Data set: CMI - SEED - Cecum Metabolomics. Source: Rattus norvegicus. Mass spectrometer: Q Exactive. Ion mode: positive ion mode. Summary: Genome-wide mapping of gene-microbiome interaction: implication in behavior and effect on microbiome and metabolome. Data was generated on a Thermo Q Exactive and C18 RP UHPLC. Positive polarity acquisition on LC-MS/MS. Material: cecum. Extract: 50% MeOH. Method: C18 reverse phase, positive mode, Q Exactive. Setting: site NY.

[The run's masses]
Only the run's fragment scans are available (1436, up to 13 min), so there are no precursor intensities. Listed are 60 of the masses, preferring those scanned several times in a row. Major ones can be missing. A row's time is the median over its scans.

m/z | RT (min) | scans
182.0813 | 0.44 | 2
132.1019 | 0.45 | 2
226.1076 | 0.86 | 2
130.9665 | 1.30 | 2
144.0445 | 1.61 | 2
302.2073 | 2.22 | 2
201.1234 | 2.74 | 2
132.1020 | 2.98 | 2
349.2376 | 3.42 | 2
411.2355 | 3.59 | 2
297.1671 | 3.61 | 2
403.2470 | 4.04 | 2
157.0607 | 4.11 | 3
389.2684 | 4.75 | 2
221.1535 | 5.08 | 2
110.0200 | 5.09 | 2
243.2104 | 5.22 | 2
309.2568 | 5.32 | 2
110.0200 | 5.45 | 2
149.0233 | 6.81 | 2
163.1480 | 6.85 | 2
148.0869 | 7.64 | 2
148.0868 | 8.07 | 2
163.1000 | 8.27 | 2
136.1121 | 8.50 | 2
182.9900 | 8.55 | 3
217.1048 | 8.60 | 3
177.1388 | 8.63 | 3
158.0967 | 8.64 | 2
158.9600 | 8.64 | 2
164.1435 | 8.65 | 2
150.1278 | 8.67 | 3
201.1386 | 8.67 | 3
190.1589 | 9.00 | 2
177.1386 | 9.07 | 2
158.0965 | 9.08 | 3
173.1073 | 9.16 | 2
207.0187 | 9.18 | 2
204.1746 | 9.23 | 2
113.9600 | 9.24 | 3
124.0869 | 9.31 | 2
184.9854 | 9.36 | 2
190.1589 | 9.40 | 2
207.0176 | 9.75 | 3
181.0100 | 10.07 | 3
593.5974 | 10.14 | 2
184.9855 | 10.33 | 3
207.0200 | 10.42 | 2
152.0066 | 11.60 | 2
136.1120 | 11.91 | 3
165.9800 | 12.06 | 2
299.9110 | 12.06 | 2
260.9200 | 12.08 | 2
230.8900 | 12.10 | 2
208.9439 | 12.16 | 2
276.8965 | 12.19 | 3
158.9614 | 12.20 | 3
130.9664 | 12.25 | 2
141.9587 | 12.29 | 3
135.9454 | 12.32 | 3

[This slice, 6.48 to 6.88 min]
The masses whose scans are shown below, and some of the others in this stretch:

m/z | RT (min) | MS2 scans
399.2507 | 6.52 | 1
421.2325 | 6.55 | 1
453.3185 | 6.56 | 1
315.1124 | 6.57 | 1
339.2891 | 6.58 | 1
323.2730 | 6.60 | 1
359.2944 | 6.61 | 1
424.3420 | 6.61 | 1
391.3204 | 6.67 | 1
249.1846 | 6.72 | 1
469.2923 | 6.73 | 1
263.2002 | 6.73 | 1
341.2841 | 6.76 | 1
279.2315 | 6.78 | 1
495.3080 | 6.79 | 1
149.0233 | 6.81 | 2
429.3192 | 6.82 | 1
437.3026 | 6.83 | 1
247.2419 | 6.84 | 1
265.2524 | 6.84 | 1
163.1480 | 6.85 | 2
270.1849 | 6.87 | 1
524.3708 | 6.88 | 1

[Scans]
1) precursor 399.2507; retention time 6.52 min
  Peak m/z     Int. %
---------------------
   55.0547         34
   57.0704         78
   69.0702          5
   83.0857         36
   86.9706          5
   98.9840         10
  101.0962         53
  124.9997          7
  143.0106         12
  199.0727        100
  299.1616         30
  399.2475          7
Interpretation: [M+H]+ of C18H39O7P: Tri(butoxyethyl)phosphate, CCCCOCCOP(=O)(OCCOCCCC)OCCOCCCC. Class: Organic phosphoric acids and derivatives.
Peaks:
55.0547 C4H7+
57.0704 C4H9+ (piece *CCCC)
69.0702 C5H9+
83.0857 C6H11+
98.9840 H4O4P+
101.0962 C6H13O+ (piece *CCOCCCC)
124.9997 C2H6O4P+
143.0106 C2H8O5P+
199.0727 C6H16O5P+
299.1616 C12H28O6P+ (piece *OP(=O)(OCCOCCCC)OCCOCCCC)
399.2475 precursor
Ranked candidates for C18H39O7P [M+H]+:
Tri(butoxyethyl)phosphate, CCCCOCCOP(=O)(OCCOCCCC)OCCOCCCC 0.97
other 0.03

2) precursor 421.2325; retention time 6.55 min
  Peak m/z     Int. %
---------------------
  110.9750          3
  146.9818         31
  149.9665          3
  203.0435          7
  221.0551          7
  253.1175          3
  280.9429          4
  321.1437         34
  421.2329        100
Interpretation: Elutes with scan 1, and together they fit one molecule, C18H39O7P, as [M+H]+ there and [M+Na]+ here. That would make the ion C18H39NaO7P+.
Peaks:
146.9818 C2H5NaO4P+
203.0435 C6H13NaO4P+
221.0551 C6H15NaO5P+
321.1437 C12H27NaO6P+
421.2329 precursor
Ranked candidates for C18H39O7P [M+Na]+:
Tri(butoxyethyl)phosphate, CCCCOCCOP(=O)(OCCOCCCC)OCCOCCCC 0.17
other 0.83

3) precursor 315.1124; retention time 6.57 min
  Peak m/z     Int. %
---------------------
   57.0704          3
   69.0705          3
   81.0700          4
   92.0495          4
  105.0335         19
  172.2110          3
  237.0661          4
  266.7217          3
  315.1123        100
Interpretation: C20H15N2O2+; most likely C20H14N2O2 as [M+H]+. No structure assigned.
Peaks:
92.0495 C6H6N+
105.0335 C7H5O+
237.0661 C14H9N2O2+ loss of C6H6
315.1123 precursor

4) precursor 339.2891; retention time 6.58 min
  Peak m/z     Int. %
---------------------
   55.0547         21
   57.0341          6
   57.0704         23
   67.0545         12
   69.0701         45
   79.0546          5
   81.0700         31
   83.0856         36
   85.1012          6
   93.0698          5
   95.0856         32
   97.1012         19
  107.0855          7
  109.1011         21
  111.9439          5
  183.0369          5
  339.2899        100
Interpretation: C21H39O3+; most likely C21H40O4 as [M+H-H2O]+. No structure assigned. Class: Glycerolipids.
Peaks:
55.0547 C4H7+
57.0341 C3H5O+
57.0704 C4H9+
67.0545 C5H7+
69.0701 C5H9+
79.0546 C6H7+
81.0700 C6H9+
83.0856 C6H11+
85.1012 C6H13+
93.0698 C7H9+
95.0856 C7H11+
97.1012 C7H13+
107.0855 C8H11+
109.1011 C8H13+
339.2899 precursor

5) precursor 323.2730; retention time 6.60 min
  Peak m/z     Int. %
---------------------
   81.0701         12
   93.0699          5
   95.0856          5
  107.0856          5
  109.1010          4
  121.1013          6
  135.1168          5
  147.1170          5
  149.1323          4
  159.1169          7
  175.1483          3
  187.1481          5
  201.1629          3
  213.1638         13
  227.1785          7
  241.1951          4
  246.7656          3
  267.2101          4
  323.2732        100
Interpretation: The ion is C24H35+.
Peaks:
81.0701 C6H9+
93.0699 C7H9+
95.0856 C7H11+
107.0856 C8H11+
109.1010 C8H13+
121.1013 C9H13+
135.1168 C10H15+
147.1170 C11H15+
149.1323 C11H17+
159.1169 C12H15+
175.1483 C13H19+
187.1481 C14H19+
201.1629 C15H21+
213.1638 C16H21+
227.1785 C17H23+ loss of C7H12
241.1951 C18H25+ loss of C6H10
267.2101 C20H27+ loss of C4H8
323.2732 precursor

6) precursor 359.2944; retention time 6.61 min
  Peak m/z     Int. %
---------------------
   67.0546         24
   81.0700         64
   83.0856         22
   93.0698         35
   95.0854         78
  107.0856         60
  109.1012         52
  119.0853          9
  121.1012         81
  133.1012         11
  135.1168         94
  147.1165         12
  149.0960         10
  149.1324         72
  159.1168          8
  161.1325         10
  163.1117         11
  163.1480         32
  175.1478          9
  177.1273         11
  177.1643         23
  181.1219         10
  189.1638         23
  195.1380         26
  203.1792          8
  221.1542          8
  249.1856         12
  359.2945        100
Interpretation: Putatively Lithocholic acid (C24H40O3, [M+H-H2O]+): CC12CCC(O)CC1CCC1C2CCC2(C)C(C(C)CCC(=O)O)CCC12.
Peaks:
67.0546 C5H7+
81.0700 C6H9+
83.0856 C6H11+
93.0698 C7H9+
95.0854 C7H11+
107.0856 C8H11+
109.1012 C8H13+
119.0853 C9H11+
121.1012 C9H13+
133.1012 C10H13+
135.1168 C10H15+
147.1165 C11H15+
149.0960 C10H13O+
149.1324 C11H17+
159.1168 C12H15+
161.1325 C12H17+
163.1117 C11H15O+
163.1480 C12H19+
175.1478 C13H19+
177.1273 C12H17O+
177.1643 C13H21+
181.1219 C11H17O2+
189.1638 C14H21+
195.1380 C12H19O2+
203.1792 C15H23+
221.1542 C14H21O2+
249.1856 C16H25O2+
359.2945 precursor

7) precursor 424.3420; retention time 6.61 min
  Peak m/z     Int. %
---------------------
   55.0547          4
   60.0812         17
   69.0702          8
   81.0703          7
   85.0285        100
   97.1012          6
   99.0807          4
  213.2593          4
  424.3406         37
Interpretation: The ion is C25H46NO4+.
Peaks:
55.0547 C4H7+
60.0812 C3H10N+
69.0702 C5H9+
81.0703 C6H9+
85.0285 C4H5O2+
97.1012 C7H13+
99.0807 C6H11O+
424.3406 precursor

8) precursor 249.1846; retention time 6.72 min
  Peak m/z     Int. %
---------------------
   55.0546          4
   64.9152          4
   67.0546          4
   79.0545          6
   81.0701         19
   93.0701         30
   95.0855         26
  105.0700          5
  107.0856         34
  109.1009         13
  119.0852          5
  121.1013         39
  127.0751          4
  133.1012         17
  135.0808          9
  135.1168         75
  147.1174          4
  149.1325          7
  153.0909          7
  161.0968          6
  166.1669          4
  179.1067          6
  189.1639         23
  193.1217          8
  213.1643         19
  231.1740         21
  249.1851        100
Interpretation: The ion is C16H25O2+.
Peaks:
55.0546 C4H7+
67.0546 C5H7+
79.0545 C6H7+
81.0701 C6H9+
93.0701 C7H9+
95.0855 C7H11+
105.0700 C8H9+
107.0856 C8H11+
109.1009 C8H13+
119.0852 C9H11+
121.1013 C9H13+
127.0751 C7H11O2+
133.1012 C10H13+
135.0808 C9H11O+
135.1168 C10H15+
147.1174 C11H15+
149.1325 C11H17+
153.0909 C9H13O2+ loss of C7H12
161.0968 C11H13O+ loss of C5H12O
179.1067 C11H15O2+ loss of C5H10
189.1639 C14H21+ loss of C2H4O2
193.1217 C12H17O2+ loss of C4H8
213.1643 C16H21+ loss of 2 H2O
231.1740 C16H23O+ loss of H2O
249.1851 precursor

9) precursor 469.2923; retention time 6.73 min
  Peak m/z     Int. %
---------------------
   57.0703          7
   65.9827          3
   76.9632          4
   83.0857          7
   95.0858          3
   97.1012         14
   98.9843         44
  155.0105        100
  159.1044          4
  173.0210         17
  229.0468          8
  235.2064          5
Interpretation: Lipid LPG O-16:1 (C22H45O8P, [M+H]+); chains and positions are not fixed.
Peaks:
57.0703 C4H9+
83.0857 C6H11+
97.1012 C7H13+
98.9843 H4O4P+
155.0105 C3H8O5P+
173.0210 C3H10O6P+
229.0468 C6H14O7P+
235.2064 C16H27O+

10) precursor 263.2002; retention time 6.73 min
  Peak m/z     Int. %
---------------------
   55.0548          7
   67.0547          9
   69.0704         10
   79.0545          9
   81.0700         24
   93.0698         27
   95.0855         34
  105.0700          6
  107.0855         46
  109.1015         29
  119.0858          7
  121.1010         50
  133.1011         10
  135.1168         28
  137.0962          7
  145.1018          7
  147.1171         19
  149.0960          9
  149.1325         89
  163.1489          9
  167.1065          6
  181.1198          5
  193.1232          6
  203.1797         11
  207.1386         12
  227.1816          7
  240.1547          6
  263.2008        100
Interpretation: The ion is C17H27O2+.
Peaks:
55.0548 C4H7+
67.0547 C5H7+
69.0704 C5H9+
79.0545 C6H7+
81.0700 C6H9+
93.0698 C7H9+
95.0855 C7H11+
105.0700 C8H9+
107.0855 C8H11+
109.1015 C8H13+
119.0858 C9H11+
121.1010 C9H13+
133.1011 C10H13+
135.1168 C10H15+
137.0962 C9H13O+
145.1018 C11H13+
147.1171 C11H15+
149.0960 C10H13O+
149.1325 C11H17+
163.1489 C12H19+
167.1065 C10H15O2+ loss of C7H12
193.1232 C12H17O2+ loss of C5H10
203.1797 C15H23+ loss of C2H4O2
207.1386 C13H19O2+ loss of C4H8
263.2008 precursor

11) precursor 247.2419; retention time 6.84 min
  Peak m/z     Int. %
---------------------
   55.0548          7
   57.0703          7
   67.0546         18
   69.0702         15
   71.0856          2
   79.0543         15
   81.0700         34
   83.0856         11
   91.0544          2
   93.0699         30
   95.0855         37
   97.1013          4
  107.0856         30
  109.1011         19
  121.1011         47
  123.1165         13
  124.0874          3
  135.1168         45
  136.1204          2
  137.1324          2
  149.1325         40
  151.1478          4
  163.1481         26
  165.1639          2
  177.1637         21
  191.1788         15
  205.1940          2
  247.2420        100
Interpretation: The ion is C18H31+.
Peaks:
55.0548 C4H7+
57.0703 C4H9+
67.0546 C5H7+
69.0702 C5H9+
71.0856 C5H11+
79.0543 C6H7+
81.0700 C6H9+
83.0856 C6H11+
91.0544 C7H7+
93.0699 C7H9+
95.0855 C7H11+
97.1013 C7H13+
107.0856 C8H11+
109.1011 C8H13+
121.1011 C9H13+
123.1165 C9H15+
135.1168 C10H15+
137.1324 C10H17+
149.1325 C11H17+ loss of C7H14
151.1478 C11H19+ loss of C7H12
163.1481 C12H19+ loss of C6H12
165.1639 C12H21+ loss of C6H10
177.1637 C13H21+ loss of C5H10
191.1788 C14H23+ loss of C4H8
247.2420 precursor

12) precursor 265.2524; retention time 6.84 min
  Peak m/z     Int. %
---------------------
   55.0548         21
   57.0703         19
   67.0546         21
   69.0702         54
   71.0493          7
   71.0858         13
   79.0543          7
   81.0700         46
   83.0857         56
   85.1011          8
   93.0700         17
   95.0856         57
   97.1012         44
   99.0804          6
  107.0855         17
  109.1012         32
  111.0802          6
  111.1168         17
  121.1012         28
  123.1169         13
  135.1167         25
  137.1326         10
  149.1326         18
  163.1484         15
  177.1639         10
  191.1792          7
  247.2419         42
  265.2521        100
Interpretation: FA 18:1, C18H34O2, [M+H-H2O]+ (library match).
Peaks:
55.0548 C4H7+
57.0703 C4H9+
67.0546 C5H7+
69.0702 C5H9+
71.0493 C4H7O+
71.0858 C5H11+
79.0543 C6H7+
81.0700 C6H9+
83.0857 C6H11+
85.1011 C6H13+
93.0700 C7H9+
95.0856 C7H11+
97.1012 C7H13+
99.0804 C6H11O+
107.0855 C8H11+
109.1012 C8H13+
111.0802 C7H11O+
111.1168 C8H15+
121.1012 C9H13+
123.1169 C9H15+
135.1167 C10H15+
137.1326 C10H17+
149.1326 C11H17+
163.1484 C12H19+
177.1639 C13H21+ loss of C5H12O
191.1792 C14H23+ loss of C4H10O
247.2419 C18H31+ loss of H2O
265.2521 precursor

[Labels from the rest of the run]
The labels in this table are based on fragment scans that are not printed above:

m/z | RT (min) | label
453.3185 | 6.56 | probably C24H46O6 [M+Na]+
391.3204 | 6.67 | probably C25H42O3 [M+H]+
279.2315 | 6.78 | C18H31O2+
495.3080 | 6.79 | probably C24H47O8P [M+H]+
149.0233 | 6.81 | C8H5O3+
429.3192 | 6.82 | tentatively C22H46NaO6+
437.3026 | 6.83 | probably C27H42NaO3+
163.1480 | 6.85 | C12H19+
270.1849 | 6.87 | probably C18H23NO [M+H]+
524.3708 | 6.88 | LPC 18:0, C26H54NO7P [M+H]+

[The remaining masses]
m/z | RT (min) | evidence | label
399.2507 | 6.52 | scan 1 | Tri(butoxyethyl)phosphate, C18H39O7P [M+H]+, usually a lab contaminant
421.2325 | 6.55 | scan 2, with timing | probably [M+Na]+ of the molecule that gives 399.2507 (Tri(butoxyethyl)phosphate), usually a lab contaminant
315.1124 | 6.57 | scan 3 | probably C20H14N2O2 [M+H]+
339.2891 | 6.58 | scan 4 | probably C21H40O4 [M+H-H2O]+
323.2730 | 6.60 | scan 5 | C24H35+
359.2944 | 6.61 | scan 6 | putatively Lithocholic acid, C24H40O3 [M+H-H2O]+
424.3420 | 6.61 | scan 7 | C25H46NO4+
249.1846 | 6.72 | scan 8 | C16H25O2+
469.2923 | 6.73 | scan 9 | LPG O-16:1, C22H45O8P [M+H]+
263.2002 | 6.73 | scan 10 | C17H27O2+
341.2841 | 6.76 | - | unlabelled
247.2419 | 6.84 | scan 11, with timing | probably [M+H-2H2O]+ of the molecule that gives 265.2524 (putatively FA 18:1)
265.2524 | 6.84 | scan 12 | putatively FA 18:1, C18H34O2 [M+H-H2O]+

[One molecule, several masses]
- At 6.52 min, 2 masses probably come from one molecule, Tri(butoxyethyl)phosphate (C18H39O7P), usually a lab contaminant: 399.2507 [M+H]+ and 421.2325 [M+Na]+.
- At 6.84 min, 2 masses probably come from one molecule, putatively FA 18:1 (C18H34O2): 265.2524 [M+H-H2O]+ and 247.2419 [M+H-2H2O]+.